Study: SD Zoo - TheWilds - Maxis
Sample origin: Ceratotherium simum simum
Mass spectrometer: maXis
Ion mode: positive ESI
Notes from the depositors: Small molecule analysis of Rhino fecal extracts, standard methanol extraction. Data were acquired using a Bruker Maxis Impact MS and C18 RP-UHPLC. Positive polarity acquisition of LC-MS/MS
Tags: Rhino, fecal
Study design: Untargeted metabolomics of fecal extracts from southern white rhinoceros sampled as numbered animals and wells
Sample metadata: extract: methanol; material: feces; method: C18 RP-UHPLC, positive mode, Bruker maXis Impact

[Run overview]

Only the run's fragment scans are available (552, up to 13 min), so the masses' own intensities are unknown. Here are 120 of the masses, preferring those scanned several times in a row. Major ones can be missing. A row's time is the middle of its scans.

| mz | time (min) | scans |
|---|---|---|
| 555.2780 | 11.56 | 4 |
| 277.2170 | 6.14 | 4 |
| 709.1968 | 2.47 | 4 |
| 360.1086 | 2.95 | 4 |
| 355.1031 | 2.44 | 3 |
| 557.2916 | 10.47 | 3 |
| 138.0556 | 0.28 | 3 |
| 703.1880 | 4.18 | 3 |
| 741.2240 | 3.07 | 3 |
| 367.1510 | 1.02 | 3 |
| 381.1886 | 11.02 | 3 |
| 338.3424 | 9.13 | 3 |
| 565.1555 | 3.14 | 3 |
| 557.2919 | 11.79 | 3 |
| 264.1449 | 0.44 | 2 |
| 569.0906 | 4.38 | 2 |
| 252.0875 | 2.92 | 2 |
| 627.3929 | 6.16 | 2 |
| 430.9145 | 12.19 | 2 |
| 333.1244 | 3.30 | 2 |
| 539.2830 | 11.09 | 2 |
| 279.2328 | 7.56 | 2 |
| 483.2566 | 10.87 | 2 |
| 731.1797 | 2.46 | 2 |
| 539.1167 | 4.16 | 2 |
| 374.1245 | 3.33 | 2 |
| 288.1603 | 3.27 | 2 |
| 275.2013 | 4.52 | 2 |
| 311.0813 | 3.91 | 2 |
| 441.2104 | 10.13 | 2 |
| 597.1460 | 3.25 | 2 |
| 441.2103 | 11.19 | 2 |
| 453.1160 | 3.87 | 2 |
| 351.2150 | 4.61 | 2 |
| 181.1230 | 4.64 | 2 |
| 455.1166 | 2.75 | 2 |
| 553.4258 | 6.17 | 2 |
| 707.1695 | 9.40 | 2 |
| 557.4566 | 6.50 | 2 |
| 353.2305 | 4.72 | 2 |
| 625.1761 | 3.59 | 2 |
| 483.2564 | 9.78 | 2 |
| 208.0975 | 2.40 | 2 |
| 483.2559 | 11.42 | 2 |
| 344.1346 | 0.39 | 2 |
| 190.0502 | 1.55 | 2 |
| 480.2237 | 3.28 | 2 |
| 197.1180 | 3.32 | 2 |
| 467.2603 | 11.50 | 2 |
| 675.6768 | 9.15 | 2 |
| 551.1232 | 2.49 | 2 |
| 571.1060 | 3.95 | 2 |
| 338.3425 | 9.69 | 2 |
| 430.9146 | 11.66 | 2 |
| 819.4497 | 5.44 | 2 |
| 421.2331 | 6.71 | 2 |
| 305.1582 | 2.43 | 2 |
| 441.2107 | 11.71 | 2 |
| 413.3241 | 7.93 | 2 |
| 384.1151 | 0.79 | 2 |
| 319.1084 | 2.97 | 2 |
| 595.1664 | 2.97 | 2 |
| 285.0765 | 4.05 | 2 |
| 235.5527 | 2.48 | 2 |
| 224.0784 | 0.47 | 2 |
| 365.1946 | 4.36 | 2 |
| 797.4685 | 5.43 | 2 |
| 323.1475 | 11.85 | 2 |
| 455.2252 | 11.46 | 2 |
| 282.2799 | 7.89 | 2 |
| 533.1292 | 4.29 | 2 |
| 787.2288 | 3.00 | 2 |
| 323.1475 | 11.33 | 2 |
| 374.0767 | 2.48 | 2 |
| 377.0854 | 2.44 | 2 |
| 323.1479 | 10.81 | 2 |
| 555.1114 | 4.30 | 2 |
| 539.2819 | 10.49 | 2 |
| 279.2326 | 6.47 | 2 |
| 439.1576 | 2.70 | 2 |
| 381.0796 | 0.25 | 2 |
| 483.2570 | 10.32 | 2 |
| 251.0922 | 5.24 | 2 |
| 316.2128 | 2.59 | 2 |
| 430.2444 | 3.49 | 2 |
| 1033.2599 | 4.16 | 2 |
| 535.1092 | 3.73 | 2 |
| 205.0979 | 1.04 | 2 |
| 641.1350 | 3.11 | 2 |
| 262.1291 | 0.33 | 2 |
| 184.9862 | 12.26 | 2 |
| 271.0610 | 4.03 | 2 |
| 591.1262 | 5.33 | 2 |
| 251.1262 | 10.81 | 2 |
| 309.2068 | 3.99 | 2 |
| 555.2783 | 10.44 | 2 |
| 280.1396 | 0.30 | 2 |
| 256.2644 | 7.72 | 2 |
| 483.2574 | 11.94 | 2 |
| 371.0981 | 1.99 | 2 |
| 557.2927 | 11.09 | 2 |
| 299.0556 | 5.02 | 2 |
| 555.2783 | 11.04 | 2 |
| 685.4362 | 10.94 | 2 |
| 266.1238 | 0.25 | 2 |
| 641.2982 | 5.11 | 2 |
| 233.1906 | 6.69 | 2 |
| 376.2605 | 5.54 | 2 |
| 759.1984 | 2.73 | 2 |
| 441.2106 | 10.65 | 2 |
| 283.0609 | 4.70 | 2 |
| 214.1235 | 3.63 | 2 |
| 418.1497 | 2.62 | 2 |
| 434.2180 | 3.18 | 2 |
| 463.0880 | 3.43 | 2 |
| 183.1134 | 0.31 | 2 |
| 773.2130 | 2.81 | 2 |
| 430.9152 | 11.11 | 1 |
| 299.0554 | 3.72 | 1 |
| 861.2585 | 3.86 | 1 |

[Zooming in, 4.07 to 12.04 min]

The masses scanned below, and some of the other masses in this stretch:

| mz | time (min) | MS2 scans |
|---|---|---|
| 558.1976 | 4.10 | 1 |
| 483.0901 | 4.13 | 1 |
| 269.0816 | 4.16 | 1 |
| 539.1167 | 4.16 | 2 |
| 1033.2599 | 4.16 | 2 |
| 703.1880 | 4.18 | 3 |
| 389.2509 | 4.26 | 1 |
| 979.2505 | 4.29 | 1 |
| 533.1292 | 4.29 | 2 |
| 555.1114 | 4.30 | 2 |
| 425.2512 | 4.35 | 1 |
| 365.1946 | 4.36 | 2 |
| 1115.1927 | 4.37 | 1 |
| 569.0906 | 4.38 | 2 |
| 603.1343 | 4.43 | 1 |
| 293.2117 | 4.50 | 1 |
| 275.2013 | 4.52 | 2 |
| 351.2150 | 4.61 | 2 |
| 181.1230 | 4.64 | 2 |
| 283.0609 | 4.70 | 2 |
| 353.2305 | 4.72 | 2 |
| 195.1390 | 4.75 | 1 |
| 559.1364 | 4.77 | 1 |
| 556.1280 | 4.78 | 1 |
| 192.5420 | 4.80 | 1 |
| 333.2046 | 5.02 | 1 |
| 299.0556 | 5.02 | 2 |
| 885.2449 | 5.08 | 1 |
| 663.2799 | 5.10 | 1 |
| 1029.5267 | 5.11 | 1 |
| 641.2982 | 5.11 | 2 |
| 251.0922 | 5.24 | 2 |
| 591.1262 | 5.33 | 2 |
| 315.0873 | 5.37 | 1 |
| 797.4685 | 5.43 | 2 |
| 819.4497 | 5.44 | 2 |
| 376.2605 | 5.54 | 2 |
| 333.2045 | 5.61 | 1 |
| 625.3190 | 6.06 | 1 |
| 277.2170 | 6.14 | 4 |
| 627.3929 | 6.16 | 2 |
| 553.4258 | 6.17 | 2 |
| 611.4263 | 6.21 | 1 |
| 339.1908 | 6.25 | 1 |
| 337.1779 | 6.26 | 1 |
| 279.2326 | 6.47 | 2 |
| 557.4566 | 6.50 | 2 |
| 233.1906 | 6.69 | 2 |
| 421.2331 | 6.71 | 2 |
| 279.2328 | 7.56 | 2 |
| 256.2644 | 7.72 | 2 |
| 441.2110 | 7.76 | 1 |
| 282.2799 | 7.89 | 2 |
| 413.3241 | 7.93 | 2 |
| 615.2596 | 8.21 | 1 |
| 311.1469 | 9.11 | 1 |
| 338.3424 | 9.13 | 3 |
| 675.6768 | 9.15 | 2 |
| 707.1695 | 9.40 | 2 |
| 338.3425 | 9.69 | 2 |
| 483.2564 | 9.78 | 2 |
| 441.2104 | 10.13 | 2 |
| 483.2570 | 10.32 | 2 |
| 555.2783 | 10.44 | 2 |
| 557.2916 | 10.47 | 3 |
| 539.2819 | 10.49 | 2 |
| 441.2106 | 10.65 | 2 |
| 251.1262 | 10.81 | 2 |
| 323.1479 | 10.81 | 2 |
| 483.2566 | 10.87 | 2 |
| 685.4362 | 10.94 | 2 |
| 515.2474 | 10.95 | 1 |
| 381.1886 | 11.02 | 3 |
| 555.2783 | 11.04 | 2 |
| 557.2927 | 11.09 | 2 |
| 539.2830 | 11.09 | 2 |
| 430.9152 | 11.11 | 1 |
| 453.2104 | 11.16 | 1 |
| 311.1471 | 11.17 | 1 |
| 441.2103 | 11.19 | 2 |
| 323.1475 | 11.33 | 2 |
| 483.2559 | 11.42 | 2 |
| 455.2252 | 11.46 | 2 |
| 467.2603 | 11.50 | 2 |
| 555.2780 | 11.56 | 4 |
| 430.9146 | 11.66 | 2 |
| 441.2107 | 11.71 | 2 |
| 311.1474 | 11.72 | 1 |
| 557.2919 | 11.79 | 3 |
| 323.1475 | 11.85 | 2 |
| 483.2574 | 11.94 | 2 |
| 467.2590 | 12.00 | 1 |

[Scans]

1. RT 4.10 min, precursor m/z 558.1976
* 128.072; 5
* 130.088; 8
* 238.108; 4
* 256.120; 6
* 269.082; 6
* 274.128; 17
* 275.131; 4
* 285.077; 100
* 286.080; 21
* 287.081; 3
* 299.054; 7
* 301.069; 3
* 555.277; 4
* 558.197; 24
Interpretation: Ion formula probably C28H32NO11+.
Annotated peaks:
- 558.197 = C28H32NO11+ (precursor)
- 285.077 = C16H13O5+
- 269.082 = C16H13O4+
- 256.120 = C12H18NO5+
- 128.072 = C6H10NO2+

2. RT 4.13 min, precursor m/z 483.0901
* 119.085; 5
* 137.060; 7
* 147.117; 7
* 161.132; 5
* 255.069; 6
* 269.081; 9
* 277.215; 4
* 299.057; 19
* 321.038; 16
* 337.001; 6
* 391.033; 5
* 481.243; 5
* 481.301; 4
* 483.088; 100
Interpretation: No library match. Formula: undetermined. Mass differences fit C6H10O5 to 321.038. Fragments with one fitting formula: 161.132 C12H17+, 147.117 C11H15+.

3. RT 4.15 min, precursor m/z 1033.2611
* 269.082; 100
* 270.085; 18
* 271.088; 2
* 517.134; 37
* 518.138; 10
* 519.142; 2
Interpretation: Ion formula C50H49O24+; adduct and structure open.
Annotated peaks:
- 269.082 = C16H13O4+

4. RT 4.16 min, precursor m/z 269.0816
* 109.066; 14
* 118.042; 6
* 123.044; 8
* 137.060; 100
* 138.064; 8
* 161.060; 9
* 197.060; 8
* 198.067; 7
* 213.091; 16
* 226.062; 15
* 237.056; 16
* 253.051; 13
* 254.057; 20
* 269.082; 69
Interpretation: Ion C16H13O4+, likely [M+H]+ of C16H12O4; structure open.
Annotated peaks:
- 269.082 = C16H13O4+ (precursor)
- 253.051 = C15H9O4+
- 237.056 = C15H9O3+
- 197.060 = C13H9O2+
- 161.060 = C10H9O2+
- 137.060 = C8H9O2+
- 123.044 = C7H7O2+
Structure candidates for C16H12O4 [M+H]+, most likely first:
- Formononetin, COc1ccc(-c2coc3cc(O)ccc3c2=O)cc1: 0.15
- isoformononetin, COc1ccc2c(=O)c(-c3ccc(O)cc3)coc2c1: 0.06
- COc1ccc2c(c1)OC1c3cccc(O)c3C(=O)C21: 0.05
- other: 0.74

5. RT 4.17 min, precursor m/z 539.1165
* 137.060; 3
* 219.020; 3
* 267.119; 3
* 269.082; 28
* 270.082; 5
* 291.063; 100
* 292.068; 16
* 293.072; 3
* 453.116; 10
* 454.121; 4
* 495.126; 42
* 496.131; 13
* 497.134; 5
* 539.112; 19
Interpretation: [M+Na]+ of C25H24O12; a weak lead is 6'-Malonyl Ononin, COc1ccc(-c2coc3cc(OC4OC(COC(=O)CC(=O)O)C(O)C(O)C4O)ccc3c2=O)cc1 or something close to it. Likely class: Isoflavonoids.
Annotated peaks:
- 453.116 = C22H22NaO9+
- 291.063 = C16H12NaO4+
- 269.082 = C16H13O4+

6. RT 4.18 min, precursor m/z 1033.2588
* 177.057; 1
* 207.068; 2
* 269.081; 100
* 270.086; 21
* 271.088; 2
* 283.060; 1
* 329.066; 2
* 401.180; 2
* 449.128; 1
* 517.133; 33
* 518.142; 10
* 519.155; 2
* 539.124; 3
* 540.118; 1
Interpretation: Appears at about the same time as scan 5, and together they fit one molecule, C25H24O12, as [M+Na]+ there and [2M+H]+ here. The ion is then C50H49O24+.
Annotated peaks:
- 517.133 = C32H21O7+
- 269.081 = C16H13O4+

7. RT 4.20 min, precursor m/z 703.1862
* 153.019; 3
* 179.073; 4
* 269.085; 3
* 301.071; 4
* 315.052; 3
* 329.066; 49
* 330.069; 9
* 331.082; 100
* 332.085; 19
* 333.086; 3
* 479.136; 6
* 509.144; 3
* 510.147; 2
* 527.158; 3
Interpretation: Ion C33H35O17+, likely [M+H]+ of C33H34O17; structure open.
Annotated peaks:
- 479.136 = C26H23O9+
- 331.082 = C17H15O7+
- 329.066 = C17H13O7+

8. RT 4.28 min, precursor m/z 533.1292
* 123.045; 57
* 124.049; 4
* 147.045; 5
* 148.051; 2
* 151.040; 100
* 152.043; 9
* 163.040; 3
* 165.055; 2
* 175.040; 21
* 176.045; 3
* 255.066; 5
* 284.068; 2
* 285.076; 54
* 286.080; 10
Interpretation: Neutral formula C25H24O13 ([M+H]+); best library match Maackiain-3-O-glucosyl-6''-O-malonate, SMILES O=C(O)CC(=O)OCC1OC(Oc2ccc3c(c2)OCC2c4cc5c(cc4OC32)OCO5)C(O)C(O)C1O. Stereochemistry is not determined.
Annotated peaks:
- 285.076 = C16H13O5+
- 255.066 = C15H11O4+
- 175.040 = C10H7O3+
- 165.055 = C9H9O3+
- 163.040 = C9H7O3+
- 151.040 = C8H7O3+
- 147.045 = C9H7O2+
- 123.045 = C7H7O2+

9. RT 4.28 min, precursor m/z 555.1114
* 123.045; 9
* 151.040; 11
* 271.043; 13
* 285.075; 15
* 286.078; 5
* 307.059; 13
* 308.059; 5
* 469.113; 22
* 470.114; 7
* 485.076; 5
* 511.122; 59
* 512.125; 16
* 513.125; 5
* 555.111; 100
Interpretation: Comes out with scan 8, and together they fit one molecule, C25H24O13, as [M+H]+ there and [M+Na]+ here. Tentative: Maackiain-3-O-glucosyl-6''-O-malonate (C25H24O13, [M+Na]+), c1c(OC2OC(COC(=O)CC(=O)O)C(O)C(O)C2O)ccc2c1OCC1c3cc4c(cc3OC21)OCO4, or a close isomer.
Annotated peaks:
- 555.111 = C25H24NaO13+ (precursor)
- 511.122 = C24H24NaO11+
- 469.113 = C22H22NaO10+
- 307.059 = C16H12NaO5+
- 271.043 = C9H12NaO8+
- 151.040 = C8H7O3+
- 123.045 = C7H7O2+

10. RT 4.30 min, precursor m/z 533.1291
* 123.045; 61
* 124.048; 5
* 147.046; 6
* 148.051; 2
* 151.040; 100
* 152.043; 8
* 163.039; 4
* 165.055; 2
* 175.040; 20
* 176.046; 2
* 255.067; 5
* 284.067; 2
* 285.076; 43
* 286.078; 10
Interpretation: Maackiain-3-O-glucosyl-6''-O-malonate, C25H24O13, [M+H]+, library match (level 2). SMILES O=C(O)CC(=O)OCC1OC(Oc2ccc3c(c2)OCC2c4cc5c(cc4OC32)OCO5)C(O)C(O)C1O Regioisomers cannot be ruled out by MS2. Class: Isoflavonoids.
Annotated peaks:
- 285.076 = C16H13O5+
- 255.067 = C15H11O4+
- 175.040 = C10H7O3+
- 165.055 = C9H9O3+
- 163.039 = C9H7O3+
- 151.040 = C8H7O3+
- 147.046 = C9H7O2+
- 123.045 = C7H7O2+

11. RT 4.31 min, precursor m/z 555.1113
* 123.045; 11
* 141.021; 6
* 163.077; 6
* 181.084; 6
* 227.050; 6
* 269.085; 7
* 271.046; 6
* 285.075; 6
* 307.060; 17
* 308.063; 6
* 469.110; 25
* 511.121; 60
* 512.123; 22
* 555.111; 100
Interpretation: Elutes with scan 8, and together they fit one molecule, C25H24O13, as [M+H]+ there and [M+Na]+ here. [M+Na]+ of C25H24O13; a weak lead is Maackiain-3-O-glucosyl-6''-O-malonate, O=C(O)CC(=O)OCC1OC(Oc2ccc3c(c2)OCC2c4cc5c(cc4OC32)OCO5)C(O)C(O)C1O or something close to it. Likely class: Isoflavonoids.
Annotated peaks:
- 555.111 = C25H24NaO13+ (precursor)
- 511.121 = C24H24NaO11+
- 285.075 = C14H14NaO5+
- 271.046 = C11H11O8+
- 181.084 = C8H14NaO3+
- 163.077 = C10H11O2+
- 123.045 = C7H7O2+

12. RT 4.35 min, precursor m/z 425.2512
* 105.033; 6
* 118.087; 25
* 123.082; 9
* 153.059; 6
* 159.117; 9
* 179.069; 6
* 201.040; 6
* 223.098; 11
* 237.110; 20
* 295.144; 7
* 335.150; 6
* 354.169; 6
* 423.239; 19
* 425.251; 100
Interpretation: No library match. Formula: undetermined. Fragments with one fitting formula: 159.117 C12H15+, 118.087 C5H12NO2+.

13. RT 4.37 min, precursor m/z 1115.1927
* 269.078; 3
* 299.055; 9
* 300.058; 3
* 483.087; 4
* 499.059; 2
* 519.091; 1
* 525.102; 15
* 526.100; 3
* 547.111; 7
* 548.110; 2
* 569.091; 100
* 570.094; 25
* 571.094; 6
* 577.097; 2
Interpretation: Ion formula C50H44NaO28+; adduct and structure open. Another ion of the same compound would help confirm this. Some main peaks are unassigned, so the spectrum may be mixed.

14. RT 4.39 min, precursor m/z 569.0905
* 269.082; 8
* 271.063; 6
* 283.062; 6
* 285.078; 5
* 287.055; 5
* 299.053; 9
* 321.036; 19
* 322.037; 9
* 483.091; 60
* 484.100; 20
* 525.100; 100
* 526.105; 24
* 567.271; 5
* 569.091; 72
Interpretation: Ion formula C25H22NaO14+; adduct and structure open. Likely class: Isoflavonoids.
Annotated peaks:
- 569.091 = C25H22NaO14+ (precursor)
- 525.100 = C24H22NaO12+
- 484.100 = C22H21NaO11+•
- 483.091 = C22H20NaO11+
- 299.053 = C14H12NaO6+
- 285.078 = C16H13O5+
- 283.062 = C16H11O5+
- 269.082 = C16H13O4+

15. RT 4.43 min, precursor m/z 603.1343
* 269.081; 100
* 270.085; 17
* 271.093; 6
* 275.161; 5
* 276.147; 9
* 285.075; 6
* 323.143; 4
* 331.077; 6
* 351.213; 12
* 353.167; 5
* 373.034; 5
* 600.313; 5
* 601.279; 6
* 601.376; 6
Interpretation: Ion formula probably C28H27O15+.
Annotated peaks:
- 323.143 = C24H19O+
- 269.081 = C16H13O4+

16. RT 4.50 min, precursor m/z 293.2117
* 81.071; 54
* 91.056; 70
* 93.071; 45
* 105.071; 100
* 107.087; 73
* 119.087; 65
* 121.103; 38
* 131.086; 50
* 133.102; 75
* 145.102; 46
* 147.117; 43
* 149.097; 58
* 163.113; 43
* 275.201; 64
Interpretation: Ion formula C18H29O3+; adduct and structure open.
Annotated peaks:
- 275.201 = C18H27O2+
- 163.113 = C11H15O+
- 149.097 = C10H13O+
- 147.117 = C11H15+
- 145.102 = C11H13+
- 133.102 = C10H13+
- 131.086 = C10H11+
- 121.103 = C9H13+
- 119.087 = C9H11+
- 107.087 = C8H11+
- 105.071 = C8H9+
- 93.071 = C7H9+
- 81.071 = C6H9+

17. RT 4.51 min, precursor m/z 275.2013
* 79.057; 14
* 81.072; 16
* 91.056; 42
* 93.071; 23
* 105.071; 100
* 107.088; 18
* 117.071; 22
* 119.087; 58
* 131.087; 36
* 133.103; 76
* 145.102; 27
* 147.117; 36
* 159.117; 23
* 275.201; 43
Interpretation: Ion formula C18H27O2+; adduct and structure open.
Annotated peaks:
- 275.201 = C18H27O2+ (precursor)
- 159.117 = C12H15+
- 147.117 = C11H15+
- 145.102 = C11H13+
- 133.103 = C10H13+
- 131.087 = C10H11+
- 119.087 = C9H11+
- 117.071 = C9H9+
- 105.071 = C8H9+
- 93.071 = C7H9+
- 91.056 = C7H7+

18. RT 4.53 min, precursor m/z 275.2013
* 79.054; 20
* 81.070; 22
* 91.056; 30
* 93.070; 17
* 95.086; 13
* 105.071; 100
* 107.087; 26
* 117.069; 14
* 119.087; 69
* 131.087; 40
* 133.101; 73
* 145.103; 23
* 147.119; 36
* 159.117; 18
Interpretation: Ion formula C18H27O2+; adduct and structure open.
Annotated peaks:
- 159.117 = C12H15+
- 147.119 = C11H15+
- 133.101 = C10H13+
- 131.087 = C10H11+
- 119.087 = C9H11+
- 107.087 = C8H11+
- 105.071 = C8H9+
- 95.086 = C7H11+
- 93.070 = C7H9+
- 91.056 = C7H7+
- 81.070 = C6H9+
- 79.054 = C6H7+

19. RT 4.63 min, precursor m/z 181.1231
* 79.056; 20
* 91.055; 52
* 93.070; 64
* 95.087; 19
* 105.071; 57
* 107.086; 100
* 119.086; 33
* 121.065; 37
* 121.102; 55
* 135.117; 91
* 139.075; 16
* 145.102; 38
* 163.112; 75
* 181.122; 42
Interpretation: [M+H]+ of C11H16O2. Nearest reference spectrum Dihydroactinidiolide, CC1(C)CCCC2(C)OC(=O)C=C12; the fit is partial, so an isomer is as likely.
Annotated peaks:
- 181.122 = C11H17O2+ (precursor)
- 163.112 = C11H15O+
- 145.102 = C11H13+
- 139.075 = C8H11O2+
- 135.117 = C10H15+
- 121.102 = C9H13+
- 121.065 = C8H9O+
- 119.086 = C9H11+
- 107.086 = C8H11+
- 105.071 = C8H9+
- 95.087 = C7H11+
- 93.070 = C7H9+
- 91.055 = C7H7+
- 79.056 = C6H7+

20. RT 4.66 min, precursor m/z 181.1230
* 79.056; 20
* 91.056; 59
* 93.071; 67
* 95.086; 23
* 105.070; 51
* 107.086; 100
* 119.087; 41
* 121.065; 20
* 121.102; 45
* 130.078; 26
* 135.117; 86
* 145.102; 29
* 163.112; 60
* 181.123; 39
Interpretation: [M+H]+ of C11H16O2. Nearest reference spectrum Dihydroactinidiolide, C12=CC(=O)OC1(C)CCCC2(C)C; the fit is partial, so an isomer is as likely.
Annotated peaks:
- 181.123 = C11H17O2+ (precursor)
- 163.112 = C11H15O+
- 145.102 = C11H13+
- 135.117 = C10H15+
- 130.078 = C10H10+•
- 121.102 = C9H13+
- 121.065 = C8H9O+
- 119.087 = C9H11+
- 107.086 = C8H11+
- 105.070 = C8H9+
- 95.086 = C7H11+
- 93.071 = C7H9+

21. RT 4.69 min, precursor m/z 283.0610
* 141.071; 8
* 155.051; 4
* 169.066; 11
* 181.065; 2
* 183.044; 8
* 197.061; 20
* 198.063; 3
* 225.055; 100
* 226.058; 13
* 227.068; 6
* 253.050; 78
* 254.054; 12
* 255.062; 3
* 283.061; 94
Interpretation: Ion C16H11O5+, likely [M+H]+ of C16H10O5; structure open. Likely class: Isoflavonoids.
Annotated peaks:
- 283.061 = C16H11O5+ (precursor)
- 253.050 = C15H9O4+
- 225.055 = C14H9O3+
- 197.061 = C13H9O2+
- 183.044 = C12H7O2+
- 169.066 = C12H9O+
Structure candidates for C16H10O5 [M+H]+, most likely first:
- Pseudobaptigenin, O=c1c(-c2ccc3c(c2)OCO3)coc2cc(O)ccc12: 0.21
- Dehydromaackiain, Oc1ccc2c(c1)OCc1c-2oc2cc3c(cc12)OCO3: 0.06
- other: 0.73

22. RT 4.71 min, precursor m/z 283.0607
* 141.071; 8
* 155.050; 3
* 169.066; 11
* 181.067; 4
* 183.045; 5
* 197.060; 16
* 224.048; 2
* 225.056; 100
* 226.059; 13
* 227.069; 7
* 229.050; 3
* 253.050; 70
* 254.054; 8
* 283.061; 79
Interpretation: Ion C16H11O5+, likely [M+H]+ of C16H10O5; structure open. Likely class: Isoflavonoids.
Annotated peaks:
- 283.061 = C16H11O5+ (precursor)
- 253.050 = C15H9O4+
- 225.056 = C14H9O3+
- 197.060 = C13H9O2+
- 183.045 = C12H7O2+
- 169.066 = C12H9O+
Structure candidates for C16H10O5 [M+H]+, most likely first:
- Pseudobaptigenin, O=c1c(-c2ccc3c(c2)OCO3)coc2cc(O)ccc12: 0.21
- Dehydromaackiain, Oc1ccc2c(c1)OCc1c-2oc2cc3c(cc12)OCO3: 0.06
- other: 0.73

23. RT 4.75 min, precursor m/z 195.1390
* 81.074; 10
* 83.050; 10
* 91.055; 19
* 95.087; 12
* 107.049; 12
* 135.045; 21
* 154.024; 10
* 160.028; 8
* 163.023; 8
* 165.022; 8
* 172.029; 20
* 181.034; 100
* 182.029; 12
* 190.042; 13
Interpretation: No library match. Formula: undetermined. Fragments with one fitting formula: 95.087 C7H11+, 91.055 C7H7+, 83.050 C5H7O+. Often a marker: 91.055 (benzyl or tropylium); isomers are possible.

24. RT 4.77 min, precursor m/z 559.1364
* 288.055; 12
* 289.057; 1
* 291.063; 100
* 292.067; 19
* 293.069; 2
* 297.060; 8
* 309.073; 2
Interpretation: Ion formula C32H24NaO8+; adduct and structure open.
Annotated peaks:
- 291.063 = C16H12NaO4+

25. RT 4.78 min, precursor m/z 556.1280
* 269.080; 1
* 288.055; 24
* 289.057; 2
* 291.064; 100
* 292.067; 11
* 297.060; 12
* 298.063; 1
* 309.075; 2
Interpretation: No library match. Candidate ion formulas, none certain: C21H27NNaO15+, score 0.79. If right, neutral C21H27NO15, [M+Na]+.

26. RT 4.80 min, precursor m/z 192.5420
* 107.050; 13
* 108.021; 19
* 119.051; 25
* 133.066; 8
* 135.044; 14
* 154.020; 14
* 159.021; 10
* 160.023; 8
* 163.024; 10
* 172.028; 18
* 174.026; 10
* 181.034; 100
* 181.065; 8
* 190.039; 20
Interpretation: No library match. Formula: undetermined.

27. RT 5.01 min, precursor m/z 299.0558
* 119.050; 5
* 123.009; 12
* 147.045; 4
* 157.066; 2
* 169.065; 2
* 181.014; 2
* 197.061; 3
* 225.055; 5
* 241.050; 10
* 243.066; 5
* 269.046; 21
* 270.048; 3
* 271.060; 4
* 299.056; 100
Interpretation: Ion formula C16H11O6+; adduct and structure open.
Annotated peaks:
- 299.056 = C16H11O6+ (precursor)
- 271.060 = C15H11O5+
- 269.046 = C15H9O5+
- 243.066 = C14H11O4+
- 241.050 = C14H9O4+
- 225.055 = C14H9O3+
- 197.061 = C13H9O2+
- 181.014 = C8H5O5+
- 169.065 = C12H9O+
- 147.045 = C9H7O2+
- 119.050 = C8H7O+

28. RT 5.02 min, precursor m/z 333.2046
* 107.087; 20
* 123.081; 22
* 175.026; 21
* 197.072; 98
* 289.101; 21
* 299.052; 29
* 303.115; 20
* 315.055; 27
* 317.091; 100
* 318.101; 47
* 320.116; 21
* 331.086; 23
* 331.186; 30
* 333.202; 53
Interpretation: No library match. Formula: undetermined. Fragments with one fitting formula: 123.081 C8H11O+.

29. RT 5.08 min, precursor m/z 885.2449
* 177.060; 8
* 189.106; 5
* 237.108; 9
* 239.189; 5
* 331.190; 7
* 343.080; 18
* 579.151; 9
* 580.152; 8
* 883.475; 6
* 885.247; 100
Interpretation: [M+Na]+ of C40H46O21: COc1cc(C=CC(=O)OCC2OC(COC(C)=O)(OC3OC(COC(C)=O)C(OC(C)=O)C(O)C3OC(C)=O)C(OC(=O)C=Cc3ccc(O)c(OC)c3)C2O)ccc1O, or an isomer much like it. This scan alone may not settle the call.
Annotated peaks:
- 885.247 = C40H46NaO21+ (precursor)
- 343.080 = C16H16NaO7+
- 331.190 = C18H28NaO4+
Structure candidates for C40H46O21 [M+Na]+, most likely first:
- COc1cc(C=CC(=O)OCC2OC(COC(C)=O)(OC3OC(COC(C)=O)C(OC(C)=O)C(O)C3OC(C)=O)C(OC(=O)C=Cc3ccc(O)c(OC)c3)C2O)ccc1O: 0.16
- COc1cc(C=CC(=O)OCC2OC(COC(C)=O)(OC3OC(COC(C)=O)C(O)C(OC(C)=O)C3OC(C)=O)C(OC(=O)C=Cc3ccc(O)c(OC)c3)C2O)ccc1O: 0.09
- COc1cc(C=CC(=O)OCC2OC(COC(C)=O)(OC3OC(COC(C)=O)C(OC(C)=O)C(OC(C)=O)C3O)C(OC(=O)C=Cc3ccc(O)c(OC)c3)C2O)ccc1O: 0.05
- COc1cc(C=CC(=O)OCC2OC(CO)(OC3OC(COC(C)=O)C(OC(C)=O)C(O)C3OC(C)=O)C(OC(=O)C=Cc3ccc(OC(C)=O)c(OC)c3)C2O)ccc1O (in silico): 0.04
- other: 0.66

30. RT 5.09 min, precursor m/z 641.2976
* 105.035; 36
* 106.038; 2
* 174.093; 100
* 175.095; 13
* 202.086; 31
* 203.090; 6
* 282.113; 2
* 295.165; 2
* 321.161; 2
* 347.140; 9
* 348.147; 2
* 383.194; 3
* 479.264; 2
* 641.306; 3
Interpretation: Ion C36H41N4O7+, likely [M+H]+ of C36H40N4O7; structure open.
Annotated peaks:
- 641.306 = C36H41N4O7+ (precursor)
- 347.140 = C21H19N2O3+
- 202.086 = C12H12NO2+
- 174.093 = C11H12NO+
- 105.035 = C7H5O+

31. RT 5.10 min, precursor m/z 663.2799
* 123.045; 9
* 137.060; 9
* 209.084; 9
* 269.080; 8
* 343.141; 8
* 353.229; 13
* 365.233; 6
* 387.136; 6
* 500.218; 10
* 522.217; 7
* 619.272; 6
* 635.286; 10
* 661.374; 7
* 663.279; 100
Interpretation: Appears at about the same time as scan 30, and the two masses fit one molecule, C36H40N4O7, as [M+H]+ there and [M+Na]+ here. So this ion is probably C36H40N4NaO7+.
Annotated peaks:
- 663.279 = C36H40N4NaO7+ (precursor)
- 635.286 = C35H40N4NaO6+
- 619.272 = C35H38N3NaO6+•
- 500.218 = C27H31N3NaO5+
- 209.084 = C12H9N4+
- 137.060 = C8H9O2+
- 123.045 = C7H7O2+

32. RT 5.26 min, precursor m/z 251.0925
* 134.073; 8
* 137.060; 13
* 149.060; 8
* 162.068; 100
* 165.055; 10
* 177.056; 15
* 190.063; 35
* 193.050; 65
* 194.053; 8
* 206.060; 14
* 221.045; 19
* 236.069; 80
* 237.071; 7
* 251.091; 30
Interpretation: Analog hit: 3,4,5-Trimethoxycinnamic acid | COc1cc(C=CC(=O)O)cc(OC)c1OC | [M+H-H2O]+ | delta +30.0106 | +CH2O. (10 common, 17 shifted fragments) That gives C13H15O5+. The link is tentative.
Annotated peaks:
- 251.091 = C13H15O5+ (precursor)
- 236.069 = C12H12O5+•
- 221.045 = C11H9O5+
- 206.060 = C11H10O4+•
- 193.050 = C10H9O4+
- 190.063 = C11H10O3+•
- 177.056 = C10H9O3+
- 165.055 = C9H9O3+
- 162.068 = C10H10O2+•
- 149.060 = C9H9O2+
- 137.060 = C8H9O2+

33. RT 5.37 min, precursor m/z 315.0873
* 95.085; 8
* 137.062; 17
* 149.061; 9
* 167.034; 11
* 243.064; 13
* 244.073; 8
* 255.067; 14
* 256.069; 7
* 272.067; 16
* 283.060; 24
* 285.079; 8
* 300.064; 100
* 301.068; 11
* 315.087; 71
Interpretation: Ion C17H15O6+, likely [M+H]+ of C17H14O6; structure open.
Annotated peaks:
- 315.087 = C17H15O6+ (precursor)
- 300.064 = C16H12O6+•
- 285.079 = C16H13O5+
- 255.067 = C15H11O4+
- 167.034 = C8H7O4+
- 149.061 = C9H9O2+

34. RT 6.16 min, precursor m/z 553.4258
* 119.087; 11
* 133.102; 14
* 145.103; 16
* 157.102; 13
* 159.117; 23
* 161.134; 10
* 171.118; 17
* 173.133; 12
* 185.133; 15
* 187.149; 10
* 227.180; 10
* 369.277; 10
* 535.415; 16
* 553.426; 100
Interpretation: Ion formula probably C36H57O4+.
Annotated peaks:
- 553.426 = C36H57O4+ (precursor)
- 535.415 = C36H55O3+
- 227.180 = C17H23+
- 187.149 = C14H19+
- 185.133 = C14H17+
- 173.133 = C13H17+
- 171.118 = C13H15+
- 161.134 = C12H17+
- 159.117 = C12H15+
- 157.102 = C12H13+
- 145.103 = C11H13+
- 133.102 = C10H13+

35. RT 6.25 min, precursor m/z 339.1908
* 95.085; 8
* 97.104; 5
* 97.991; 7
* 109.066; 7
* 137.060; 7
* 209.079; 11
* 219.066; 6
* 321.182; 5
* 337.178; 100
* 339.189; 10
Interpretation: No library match. Candidate ion formulas, none certain: C17H27N2O5+, score 0.37. Fragments with one fitting formula: 109.066 C7H9O+.

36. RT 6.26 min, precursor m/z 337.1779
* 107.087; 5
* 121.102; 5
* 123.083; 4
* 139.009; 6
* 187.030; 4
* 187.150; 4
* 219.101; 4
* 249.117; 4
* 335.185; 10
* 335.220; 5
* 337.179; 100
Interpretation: Ion formula probably C20H26NaO3+.

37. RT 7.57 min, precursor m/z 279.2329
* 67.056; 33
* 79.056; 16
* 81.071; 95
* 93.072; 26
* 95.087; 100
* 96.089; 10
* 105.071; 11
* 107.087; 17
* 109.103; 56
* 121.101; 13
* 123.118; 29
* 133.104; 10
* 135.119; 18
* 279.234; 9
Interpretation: Likely the lipid FA 18:3 (C18H30O2, [M+H]+). This scan alone may not settle the call.
Annotated peaks:
- 279.234 = C18H31O2+ (precursor)
- 123.118 = C9H15+
- 121.101 = C9H13+
- 107.087 = C8H11+
- 105.071 = C8H9+
- 95.087 = C7H11+
- 81.071 = C6H9+

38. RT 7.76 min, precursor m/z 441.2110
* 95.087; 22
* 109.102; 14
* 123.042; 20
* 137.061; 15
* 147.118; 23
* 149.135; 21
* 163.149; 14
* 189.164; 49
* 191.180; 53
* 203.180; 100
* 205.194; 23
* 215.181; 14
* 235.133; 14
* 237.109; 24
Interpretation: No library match. Formula: undetermined. Fragments with one fitting formula: 163.149 C12H19+, 147.118 C11H15+, 109.102 C8H13+.

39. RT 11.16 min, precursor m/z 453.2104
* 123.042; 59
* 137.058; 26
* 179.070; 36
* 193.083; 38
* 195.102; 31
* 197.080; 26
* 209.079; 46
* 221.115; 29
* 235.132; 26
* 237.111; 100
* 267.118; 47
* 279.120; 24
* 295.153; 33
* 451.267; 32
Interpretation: Ion C21H34NaO9+, likely [M+Na]+ of C21H34O9; structure open.
Annotated peaks:
- 295.153 = C14H24NaO5+
- 237.111 = C11H18NaO4+
- 235.132 = C12H20NaO3+
- 221.115 = C11H18NaO3+
- 209.079 = C9H14NaO4+
- 197.080 = C8H14NaO4+
- 195.102 = C11H15O3+
- 137.058 = C6H10NaO2+
- 123.042 = C5H8NaO2+

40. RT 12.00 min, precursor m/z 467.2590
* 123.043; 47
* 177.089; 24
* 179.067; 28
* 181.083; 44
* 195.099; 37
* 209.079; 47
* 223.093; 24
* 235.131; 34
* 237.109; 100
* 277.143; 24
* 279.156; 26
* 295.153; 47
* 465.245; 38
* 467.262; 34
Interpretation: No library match. Formula: undetermined.

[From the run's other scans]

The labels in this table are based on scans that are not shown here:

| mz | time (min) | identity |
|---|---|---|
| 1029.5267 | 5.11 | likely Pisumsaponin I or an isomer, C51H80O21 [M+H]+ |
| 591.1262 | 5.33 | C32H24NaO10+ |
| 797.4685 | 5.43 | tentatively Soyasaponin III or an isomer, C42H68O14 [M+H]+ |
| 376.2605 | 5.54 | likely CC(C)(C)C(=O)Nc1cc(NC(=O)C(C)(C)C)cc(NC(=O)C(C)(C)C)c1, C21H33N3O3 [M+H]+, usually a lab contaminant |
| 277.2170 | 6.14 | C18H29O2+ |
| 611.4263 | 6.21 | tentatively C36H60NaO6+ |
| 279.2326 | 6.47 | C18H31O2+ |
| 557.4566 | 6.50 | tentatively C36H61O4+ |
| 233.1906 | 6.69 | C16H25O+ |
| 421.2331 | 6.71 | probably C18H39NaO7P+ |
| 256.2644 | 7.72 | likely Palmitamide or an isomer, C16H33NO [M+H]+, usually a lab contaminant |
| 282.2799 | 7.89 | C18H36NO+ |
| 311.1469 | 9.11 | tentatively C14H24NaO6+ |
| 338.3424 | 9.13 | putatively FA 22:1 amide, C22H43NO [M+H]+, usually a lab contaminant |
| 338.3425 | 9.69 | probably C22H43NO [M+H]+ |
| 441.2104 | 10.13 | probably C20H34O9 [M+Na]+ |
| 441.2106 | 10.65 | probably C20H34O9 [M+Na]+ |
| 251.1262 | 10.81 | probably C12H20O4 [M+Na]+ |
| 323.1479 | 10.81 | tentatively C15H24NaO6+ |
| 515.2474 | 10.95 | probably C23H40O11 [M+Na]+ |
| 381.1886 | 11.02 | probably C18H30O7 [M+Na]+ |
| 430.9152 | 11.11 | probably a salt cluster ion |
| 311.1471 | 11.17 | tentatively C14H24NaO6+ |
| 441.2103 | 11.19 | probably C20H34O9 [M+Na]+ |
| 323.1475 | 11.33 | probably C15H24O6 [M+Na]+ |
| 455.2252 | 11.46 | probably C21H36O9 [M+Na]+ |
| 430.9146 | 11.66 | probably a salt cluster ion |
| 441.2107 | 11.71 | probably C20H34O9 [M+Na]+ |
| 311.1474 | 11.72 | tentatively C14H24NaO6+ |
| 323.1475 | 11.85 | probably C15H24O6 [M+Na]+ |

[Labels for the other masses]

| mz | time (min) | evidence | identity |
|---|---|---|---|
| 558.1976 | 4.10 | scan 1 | tentatively C28H32NO11+ |
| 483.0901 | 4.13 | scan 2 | unassigned |
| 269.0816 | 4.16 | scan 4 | probably C16H12O4 [M+H]+ |
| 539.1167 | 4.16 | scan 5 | tentatively 6'-Malonyl Ononin or an isomer, C25H24O12 [M+Na]+ |
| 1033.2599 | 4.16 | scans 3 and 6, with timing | probably [2M+H]+ of the molecule that gives 539.1167 (tentatively 6'-Malonyl Ononin or an isomer) |
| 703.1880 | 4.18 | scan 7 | probably C33H34O17 [M+H]+ |
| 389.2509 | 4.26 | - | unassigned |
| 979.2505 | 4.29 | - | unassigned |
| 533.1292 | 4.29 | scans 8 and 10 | putatively Maackiain-3-O-glucosyl-6''-O-malonate or an isomer, C25H24O13 [M+H]+ |
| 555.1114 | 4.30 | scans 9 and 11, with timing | probably [M+Na]+ of the molecule that gives 533.1292 (putatively Maackiain-3-O-glucosyl-6''-O-malonate or an isomer) |
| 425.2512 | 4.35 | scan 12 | unassigned |
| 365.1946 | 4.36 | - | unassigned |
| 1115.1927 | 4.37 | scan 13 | probably C50H44NaO28+ (the spectrum may be mixed) |
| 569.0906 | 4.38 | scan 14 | C25H22NaO14+ |
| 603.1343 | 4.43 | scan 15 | tentatively C28H27O15+ |
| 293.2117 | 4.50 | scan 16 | C18H29O3+ |
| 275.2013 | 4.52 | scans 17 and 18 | C18H27O2+ |
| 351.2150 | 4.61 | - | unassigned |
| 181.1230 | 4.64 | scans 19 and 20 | tentatively Dihydroactinidiolide or an isomer, C11H16O2 [M+H]+ |
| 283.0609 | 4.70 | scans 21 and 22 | probably C16H10O5 [M+H]+ |
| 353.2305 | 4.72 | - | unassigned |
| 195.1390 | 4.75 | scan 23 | unassigned |
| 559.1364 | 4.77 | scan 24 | C32H24NaO8+ |
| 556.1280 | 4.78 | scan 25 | unassigned |
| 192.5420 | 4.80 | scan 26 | unassigned |
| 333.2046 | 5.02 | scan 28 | unassigned |
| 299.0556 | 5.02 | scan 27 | C16H11O6+ |
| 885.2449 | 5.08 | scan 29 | likely COc1cc(C=CC(=O)OCC2OC(COC(C)=O)(OC3OC(COC(C)=O)C(OC(C)=O)C(O)C3OC(C)=O)C(OC(=O)C=Cc3ccc(O)c(OC)c3)C2O)ccc1O or an isomer, C40H46O21 [M+Na]+ |
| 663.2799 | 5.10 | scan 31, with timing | probably [M+Na]+ of the molecule that gives 641.2982 (C36H40N4O7) |
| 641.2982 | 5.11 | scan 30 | probably C36H40N4O7 [M+H]+ |
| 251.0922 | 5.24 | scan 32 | C13H15O5+ |
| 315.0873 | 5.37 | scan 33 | probably C17H14O6 [M+H]+ |
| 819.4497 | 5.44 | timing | probably [M+Na]+ of the molecule that gives 797.4685 (tentatively Soyasaponin III or an isomer) |
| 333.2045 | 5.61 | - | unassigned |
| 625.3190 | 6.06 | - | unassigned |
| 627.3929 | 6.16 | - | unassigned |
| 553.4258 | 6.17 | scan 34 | tentatively C36H57O4+ |
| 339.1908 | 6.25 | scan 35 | unassigned |
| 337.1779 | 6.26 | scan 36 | tentatively C20H26NaO3+ |
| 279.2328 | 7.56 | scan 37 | likely FA 18:3, C18H30O2 [M+H]+ |
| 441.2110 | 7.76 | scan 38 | unassigned |
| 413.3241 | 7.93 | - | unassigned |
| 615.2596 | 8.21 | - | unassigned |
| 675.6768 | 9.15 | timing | probably [2M+H]+ of the molecule that gives 338.3424 (putatively FA 22:1 amide), usually a lab contaminant |
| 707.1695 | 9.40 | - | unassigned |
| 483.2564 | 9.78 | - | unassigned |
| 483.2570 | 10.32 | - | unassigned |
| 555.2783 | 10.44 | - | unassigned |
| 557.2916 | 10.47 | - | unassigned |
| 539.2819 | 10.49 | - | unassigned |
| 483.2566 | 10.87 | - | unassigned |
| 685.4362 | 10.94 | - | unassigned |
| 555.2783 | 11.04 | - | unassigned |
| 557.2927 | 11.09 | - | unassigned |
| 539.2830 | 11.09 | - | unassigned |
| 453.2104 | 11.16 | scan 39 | probably C21H34O9 [M+Na]+ |
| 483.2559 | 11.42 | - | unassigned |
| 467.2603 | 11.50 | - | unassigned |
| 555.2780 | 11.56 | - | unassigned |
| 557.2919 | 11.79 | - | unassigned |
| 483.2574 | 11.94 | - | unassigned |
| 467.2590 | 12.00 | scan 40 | unassigned |

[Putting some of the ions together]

- At 4.16 min, 2 masses probably come from one molecule, tentatively 6'-Malonyl Ononin or an isomer (C25H24O12): 539.1167 [M+Na]+ and 1033.2599 [2M+H]+.
- At 4.29 min, 2 masses probably come from one molecule, putatively Maackiain-3-O-glucosyl-6''-O-malonate or an isomer (C25H24O13): 533.1292 [M+H]+ and 555.1114 [M+Na]+.
- At 5.11 min, 2 masses probably come from one molecule, C36H40N4O7: 641.2982 [M+H]+ and 663.2799 [M+Na]+.
- At 5.43 min, 2 masses probably come from one molecule, tentatively Soyasaponin III or an isomer (C42H68O14): 797.4685 [M+H]+ and 819.4497 [M+Na]+.
- At 9.13 min, 2 masses probably come from one molecule, putatively FA 22:1 amide (C22H43NO), usually a lab contaminant: 338.3424 [M+H]+ and 675.6768 [2M+H]+.